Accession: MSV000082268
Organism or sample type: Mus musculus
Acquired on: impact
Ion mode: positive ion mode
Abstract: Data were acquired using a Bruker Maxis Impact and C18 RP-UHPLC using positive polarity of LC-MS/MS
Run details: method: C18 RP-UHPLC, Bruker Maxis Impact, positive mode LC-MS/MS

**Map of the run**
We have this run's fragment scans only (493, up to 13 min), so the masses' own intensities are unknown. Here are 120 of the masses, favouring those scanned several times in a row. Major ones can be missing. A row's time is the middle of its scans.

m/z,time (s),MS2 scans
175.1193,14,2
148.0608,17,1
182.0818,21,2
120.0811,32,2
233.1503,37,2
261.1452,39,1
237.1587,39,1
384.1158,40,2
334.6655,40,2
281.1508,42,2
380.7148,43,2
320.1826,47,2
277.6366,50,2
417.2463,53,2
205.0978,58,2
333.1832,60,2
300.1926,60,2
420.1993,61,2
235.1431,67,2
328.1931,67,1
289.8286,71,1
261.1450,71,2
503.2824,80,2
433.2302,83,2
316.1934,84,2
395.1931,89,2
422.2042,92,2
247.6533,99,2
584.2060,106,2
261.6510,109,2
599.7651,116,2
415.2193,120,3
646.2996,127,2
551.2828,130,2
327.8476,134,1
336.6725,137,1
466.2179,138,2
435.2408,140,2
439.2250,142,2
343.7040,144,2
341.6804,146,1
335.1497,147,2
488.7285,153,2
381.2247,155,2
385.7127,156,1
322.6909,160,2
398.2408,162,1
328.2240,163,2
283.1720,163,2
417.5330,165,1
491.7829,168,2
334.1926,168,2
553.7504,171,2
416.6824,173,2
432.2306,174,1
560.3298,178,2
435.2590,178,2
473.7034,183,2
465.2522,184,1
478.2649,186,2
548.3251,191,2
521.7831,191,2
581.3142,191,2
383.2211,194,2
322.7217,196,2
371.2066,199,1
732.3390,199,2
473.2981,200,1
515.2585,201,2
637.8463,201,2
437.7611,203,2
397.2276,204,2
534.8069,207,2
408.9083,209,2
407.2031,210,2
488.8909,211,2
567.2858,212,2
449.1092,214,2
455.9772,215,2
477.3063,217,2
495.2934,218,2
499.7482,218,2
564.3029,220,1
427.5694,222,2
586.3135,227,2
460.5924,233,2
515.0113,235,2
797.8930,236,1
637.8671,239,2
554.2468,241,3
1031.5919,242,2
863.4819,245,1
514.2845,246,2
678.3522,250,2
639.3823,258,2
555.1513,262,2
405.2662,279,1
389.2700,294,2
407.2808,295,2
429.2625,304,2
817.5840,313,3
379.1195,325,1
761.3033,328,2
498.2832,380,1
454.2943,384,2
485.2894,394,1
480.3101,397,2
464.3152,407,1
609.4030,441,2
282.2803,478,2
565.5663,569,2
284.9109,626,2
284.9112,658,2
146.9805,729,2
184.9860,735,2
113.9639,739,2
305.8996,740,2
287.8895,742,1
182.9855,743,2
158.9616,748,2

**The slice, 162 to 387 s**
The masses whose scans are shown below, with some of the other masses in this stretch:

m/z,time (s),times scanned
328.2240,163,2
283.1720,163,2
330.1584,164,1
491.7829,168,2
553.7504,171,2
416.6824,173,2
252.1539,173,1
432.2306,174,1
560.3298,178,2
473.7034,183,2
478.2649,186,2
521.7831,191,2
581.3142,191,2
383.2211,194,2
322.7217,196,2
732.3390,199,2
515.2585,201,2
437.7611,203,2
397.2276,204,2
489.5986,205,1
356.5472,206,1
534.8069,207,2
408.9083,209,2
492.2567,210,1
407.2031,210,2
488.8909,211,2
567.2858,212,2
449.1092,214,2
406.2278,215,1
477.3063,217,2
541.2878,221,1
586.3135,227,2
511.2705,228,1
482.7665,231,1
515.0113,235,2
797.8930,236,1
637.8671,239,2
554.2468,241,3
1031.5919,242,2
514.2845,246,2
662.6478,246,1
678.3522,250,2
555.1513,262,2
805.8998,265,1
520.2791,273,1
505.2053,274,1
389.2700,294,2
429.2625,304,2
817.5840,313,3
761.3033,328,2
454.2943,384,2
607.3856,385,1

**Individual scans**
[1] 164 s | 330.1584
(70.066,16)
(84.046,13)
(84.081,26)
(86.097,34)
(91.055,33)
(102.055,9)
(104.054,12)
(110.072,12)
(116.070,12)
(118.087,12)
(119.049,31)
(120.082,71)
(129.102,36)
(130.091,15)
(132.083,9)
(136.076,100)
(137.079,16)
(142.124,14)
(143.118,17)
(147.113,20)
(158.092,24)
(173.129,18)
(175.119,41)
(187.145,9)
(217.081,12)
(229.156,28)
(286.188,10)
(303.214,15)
Fragments with one fitting formula: 158.092 C6H12N3O2+, 147.113 C6H15N2O2+, 91.055 C7H7+, 86.097 C5H12N+, 84.081 C5H10N+. Possible markers: 91.055 (benzyl or tropylium), 86.097 (leucine or isoleucine immonium), 84.081 (lysine or pipecolate immonium).

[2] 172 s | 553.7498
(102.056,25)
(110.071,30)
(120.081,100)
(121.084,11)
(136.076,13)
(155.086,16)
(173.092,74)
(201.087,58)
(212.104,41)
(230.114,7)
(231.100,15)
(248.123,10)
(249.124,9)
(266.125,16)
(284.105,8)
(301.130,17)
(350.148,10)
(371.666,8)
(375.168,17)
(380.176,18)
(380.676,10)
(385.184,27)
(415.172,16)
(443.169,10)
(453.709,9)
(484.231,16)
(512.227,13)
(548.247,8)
Fragments with one fitting formula: 173.092 C7H13N2O3+, 155.086 C12H11+, 110.071 C5H8N3+, 102.056 C4H8NO2+. Possible markers: 110.071 (histidine immonium).

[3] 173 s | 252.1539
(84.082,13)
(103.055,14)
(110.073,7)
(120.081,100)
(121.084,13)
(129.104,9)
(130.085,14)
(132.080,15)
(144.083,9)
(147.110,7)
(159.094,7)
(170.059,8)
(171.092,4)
Fragments with one fitting formula: 103.055 C8H7+.

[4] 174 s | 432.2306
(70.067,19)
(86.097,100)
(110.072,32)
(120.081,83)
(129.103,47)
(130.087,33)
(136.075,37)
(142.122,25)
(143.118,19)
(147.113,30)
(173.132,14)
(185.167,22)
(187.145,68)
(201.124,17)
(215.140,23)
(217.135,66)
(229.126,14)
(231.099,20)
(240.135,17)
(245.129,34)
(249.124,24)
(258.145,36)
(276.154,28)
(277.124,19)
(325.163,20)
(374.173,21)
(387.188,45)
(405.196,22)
Fragments with one fitting formula: 147.113 C6H15N2O2+, 143.118 C7H15N2O+, 130.087 C6H12NO2+, 86.097 C5H12N+. Possible markers: 86.097 (leucine or isoleucine immonium).

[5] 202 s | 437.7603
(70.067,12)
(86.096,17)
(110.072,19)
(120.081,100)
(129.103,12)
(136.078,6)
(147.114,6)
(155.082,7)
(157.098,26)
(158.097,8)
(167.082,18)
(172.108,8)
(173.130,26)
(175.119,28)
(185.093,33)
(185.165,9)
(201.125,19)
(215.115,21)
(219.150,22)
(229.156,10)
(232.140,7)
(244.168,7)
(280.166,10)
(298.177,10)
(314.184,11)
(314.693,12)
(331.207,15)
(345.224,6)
Fragments with one fitting formula: 172.108 C7H14N3O2+, 158.097 C11H12N+, 157.098 C7H13N2O2+, 155.082 C7H11N2O2+, 86.096 C5H12N+. Possible markers: 86.096 (leucine or isoleucine immonium).

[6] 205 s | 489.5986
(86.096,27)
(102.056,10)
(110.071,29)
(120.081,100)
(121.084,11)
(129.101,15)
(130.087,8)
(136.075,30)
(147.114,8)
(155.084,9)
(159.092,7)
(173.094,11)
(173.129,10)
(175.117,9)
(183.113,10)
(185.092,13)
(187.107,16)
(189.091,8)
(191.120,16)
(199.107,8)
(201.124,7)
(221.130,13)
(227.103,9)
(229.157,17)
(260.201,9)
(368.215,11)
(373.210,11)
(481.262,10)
Fragments with one fitting formula: 173.129 C8H17N2O2+, 130.087 C6H12NO2+, 110.071 C5H8N3+, 102.056 C4H8NO2+, 86.096 C5H12N+. Possible markers: 110.071 (histidine immonium), 86.096 (leucine or isoleucine immonium).

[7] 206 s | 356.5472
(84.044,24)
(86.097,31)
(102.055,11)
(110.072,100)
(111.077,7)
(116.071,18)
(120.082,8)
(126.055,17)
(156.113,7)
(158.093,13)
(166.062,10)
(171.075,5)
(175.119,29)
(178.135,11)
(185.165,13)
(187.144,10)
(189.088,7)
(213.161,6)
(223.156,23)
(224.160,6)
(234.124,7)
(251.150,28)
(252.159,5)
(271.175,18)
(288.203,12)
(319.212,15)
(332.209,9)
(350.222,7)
Fragments with one fitting formula: 116.071 C5H10NO2+, 102.055 C4H8NO2+, 86.097 C5H12N+, 84.044 C4H6NO+. Possible markers: 86.097 (leucine or isoleucine immonium), 84.044 (glutamate or glutamine fragment).

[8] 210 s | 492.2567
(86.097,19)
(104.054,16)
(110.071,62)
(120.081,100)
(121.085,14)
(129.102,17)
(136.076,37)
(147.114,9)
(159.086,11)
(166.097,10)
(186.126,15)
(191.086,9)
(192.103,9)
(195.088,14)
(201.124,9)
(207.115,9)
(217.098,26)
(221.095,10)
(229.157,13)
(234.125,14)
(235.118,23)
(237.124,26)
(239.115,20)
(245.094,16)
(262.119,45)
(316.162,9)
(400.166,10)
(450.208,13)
Losses from the precursor: C3H6 to 450.208. Fragments with one fitting formula: 166.097 C8H12N3O+, 110.071 C5H8N3+, 86.097 C5H12N+. Possible markers: 110.071 (histidine immonium), 86.097 (leucine or isoleucine immonium). Tentative formulas, best first: C21H38N3O10+, score 0.31.

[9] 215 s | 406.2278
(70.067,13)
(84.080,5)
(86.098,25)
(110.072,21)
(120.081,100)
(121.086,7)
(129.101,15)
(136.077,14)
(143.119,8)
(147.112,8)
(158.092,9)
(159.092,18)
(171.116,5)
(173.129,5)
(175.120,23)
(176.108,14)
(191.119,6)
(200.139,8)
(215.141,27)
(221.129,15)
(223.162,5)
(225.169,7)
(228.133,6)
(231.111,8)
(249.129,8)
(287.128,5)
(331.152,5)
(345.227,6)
Fragments with one fitting formula: 173.129 C8H17N2O2+, 159.092 C10H11N2+, 143.119 C7H15N2O+, 84.080 C5H10N+. Possible markers: 159.092 (tryptophan immonium).

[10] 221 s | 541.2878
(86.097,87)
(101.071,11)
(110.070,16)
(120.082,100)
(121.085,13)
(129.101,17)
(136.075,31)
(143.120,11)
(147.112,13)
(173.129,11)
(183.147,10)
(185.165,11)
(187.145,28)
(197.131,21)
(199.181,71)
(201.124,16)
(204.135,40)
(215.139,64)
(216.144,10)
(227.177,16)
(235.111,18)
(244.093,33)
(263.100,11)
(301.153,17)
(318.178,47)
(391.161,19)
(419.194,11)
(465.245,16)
Fragments with one fitting formula: 147.112 C6H15N2O2+, 101.071 C4H9N2O+, 86.097 C5H12N+. Possible markers: 86.097 (leucine or isoleucine immonium).

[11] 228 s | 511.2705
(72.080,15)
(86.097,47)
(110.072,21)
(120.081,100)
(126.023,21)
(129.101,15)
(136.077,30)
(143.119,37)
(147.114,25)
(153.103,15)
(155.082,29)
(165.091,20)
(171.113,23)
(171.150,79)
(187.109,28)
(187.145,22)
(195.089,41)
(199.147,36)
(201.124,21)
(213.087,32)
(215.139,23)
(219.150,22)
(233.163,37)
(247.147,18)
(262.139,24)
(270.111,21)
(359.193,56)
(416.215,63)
Fragments with one fitting formula: 171.150 C9H19N2O+, 153.103 C8H13N2O+, 147.114 C6H15N2O2+, 86.097 C5H12N+, 72.080 C4H10N+. Possible markers: 86.097 (leucine or isoleucine immonium).

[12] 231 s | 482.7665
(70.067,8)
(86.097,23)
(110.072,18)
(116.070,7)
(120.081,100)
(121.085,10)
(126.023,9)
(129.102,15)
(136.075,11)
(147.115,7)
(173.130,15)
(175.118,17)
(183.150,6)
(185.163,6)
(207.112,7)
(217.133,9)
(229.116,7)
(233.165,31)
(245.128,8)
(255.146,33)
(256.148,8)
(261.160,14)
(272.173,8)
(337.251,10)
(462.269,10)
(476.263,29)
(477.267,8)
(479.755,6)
Fragments with one fitting formula: 86.097 C5H12N+. Possible markers: 86.097 (leucine or isoleucine immonium).

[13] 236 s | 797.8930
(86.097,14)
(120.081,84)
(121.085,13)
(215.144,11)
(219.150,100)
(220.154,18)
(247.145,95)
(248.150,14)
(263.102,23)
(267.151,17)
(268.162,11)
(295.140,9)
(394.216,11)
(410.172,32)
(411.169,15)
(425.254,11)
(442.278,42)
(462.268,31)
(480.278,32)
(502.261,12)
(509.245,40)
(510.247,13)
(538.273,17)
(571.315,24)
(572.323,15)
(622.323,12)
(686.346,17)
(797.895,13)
Fragments with one fitting formula: 86.097 C5H12N+.

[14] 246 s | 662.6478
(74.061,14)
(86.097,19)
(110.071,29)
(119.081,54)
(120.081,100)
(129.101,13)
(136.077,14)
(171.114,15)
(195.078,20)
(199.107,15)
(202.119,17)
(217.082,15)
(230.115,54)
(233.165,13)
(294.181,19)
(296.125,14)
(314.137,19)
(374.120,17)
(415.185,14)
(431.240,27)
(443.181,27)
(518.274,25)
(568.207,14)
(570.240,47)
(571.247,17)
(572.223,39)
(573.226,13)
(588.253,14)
Best ion formula, uncertain: C43H84NO3+. The call may need more than this one scan. Some main peaks are unassigned, so the spectrum may be mixed.

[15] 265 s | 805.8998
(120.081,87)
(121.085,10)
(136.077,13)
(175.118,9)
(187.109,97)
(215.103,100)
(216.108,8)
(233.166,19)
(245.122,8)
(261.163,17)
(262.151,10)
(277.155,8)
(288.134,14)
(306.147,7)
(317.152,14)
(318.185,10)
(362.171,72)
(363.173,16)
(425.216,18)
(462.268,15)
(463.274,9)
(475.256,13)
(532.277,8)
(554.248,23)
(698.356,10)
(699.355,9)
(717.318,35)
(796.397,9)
Not annotated.

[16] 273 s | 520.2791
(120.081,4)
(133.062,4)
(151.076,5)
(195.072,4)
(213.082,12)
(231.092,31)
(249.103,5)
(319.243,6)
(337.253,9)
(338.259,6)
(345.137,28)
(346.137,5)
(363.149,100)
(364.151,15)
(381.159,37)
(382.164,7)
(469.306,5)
Best ion formula, uncertain: C25H38N5O7+. The call may need more than this one scan.

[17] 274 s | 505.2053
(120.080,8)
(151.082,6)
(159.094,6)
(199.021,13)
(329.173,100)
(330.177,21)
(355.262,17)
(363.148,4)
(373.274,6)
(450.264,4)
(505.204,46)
Losses from the precursor: C6H8O6 to 329.173. Peaks explained: 329.173 C18H26NaO4+, 199.021 C6H8NaO6+. Likely formula C24H34O10 ([M+Na]+, ion C24H34NaO10+).

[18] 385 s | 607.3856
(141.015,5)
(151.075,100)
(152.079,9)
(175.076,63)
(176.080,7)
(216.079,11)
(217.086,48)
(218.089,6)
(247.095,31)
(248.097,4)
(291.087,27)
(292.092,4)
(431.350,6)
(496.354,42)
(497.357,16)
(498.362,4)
Best ion formula, uncertain: C34H55O9+. Another ion of the same compound would help confirm this.

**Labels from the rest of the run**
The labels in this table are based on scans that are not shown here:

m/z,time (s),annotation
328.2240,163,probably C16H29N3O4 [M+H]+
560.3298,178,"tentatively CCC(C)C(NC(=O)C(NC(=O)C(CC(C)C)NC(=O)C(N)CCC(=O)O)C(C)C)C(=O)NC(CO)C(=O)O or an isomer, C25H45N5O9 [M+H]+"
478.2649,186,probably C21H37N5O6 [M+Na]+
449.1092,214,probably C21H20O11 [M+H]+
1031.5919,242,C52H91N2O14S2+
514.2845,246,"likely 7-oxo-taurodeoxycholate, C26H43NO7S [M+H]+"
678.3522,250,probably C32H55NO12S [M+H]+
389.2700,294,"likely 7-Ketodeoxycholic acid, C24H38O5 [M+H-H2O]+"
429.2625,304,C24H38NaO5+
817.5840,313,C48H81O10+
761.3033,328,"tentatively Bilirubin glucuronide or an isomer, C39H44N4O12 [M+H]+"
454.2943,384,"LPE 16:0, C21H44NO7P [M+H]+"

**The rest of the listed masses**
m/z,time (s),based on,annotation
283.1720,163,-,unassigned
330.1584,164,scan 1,unassigned
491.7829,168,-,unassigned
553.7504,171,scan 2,unassigned
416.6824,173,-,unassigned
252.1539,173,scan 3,unassigned
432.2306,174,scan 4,unassigned
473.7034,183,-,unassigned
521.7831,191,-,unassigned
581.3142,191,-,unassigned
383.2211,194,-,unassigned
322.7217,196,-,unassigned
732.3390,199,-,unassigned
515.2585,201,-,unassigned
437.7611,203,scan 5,unassigned
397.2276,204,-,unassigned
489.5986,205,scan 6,unassigned
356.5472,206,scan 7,unassigned
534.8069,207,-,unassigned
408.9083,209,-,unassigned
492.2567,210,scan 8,unassigned
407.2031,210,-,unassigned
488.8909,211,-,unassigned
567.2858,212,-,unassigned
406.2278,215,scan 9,unassigned
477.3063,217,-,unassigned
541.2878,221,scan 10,unassigned
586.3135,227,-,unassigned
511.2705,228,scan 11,unassigned
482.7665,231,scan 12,unassigned
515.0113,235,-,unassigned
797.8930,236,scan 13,unassigned
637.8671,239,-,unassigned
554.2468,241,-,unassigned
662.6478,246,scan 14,tentatively C43H84NO3+ (the spectrum may be mixed)
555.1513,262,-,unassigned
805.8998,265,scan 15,unassigned
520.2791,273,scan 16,tentatively C25H38N5O7+
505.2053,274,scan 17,probably C24H34O10 [M+Na]+
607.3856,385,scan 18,tentatively C34H55O9+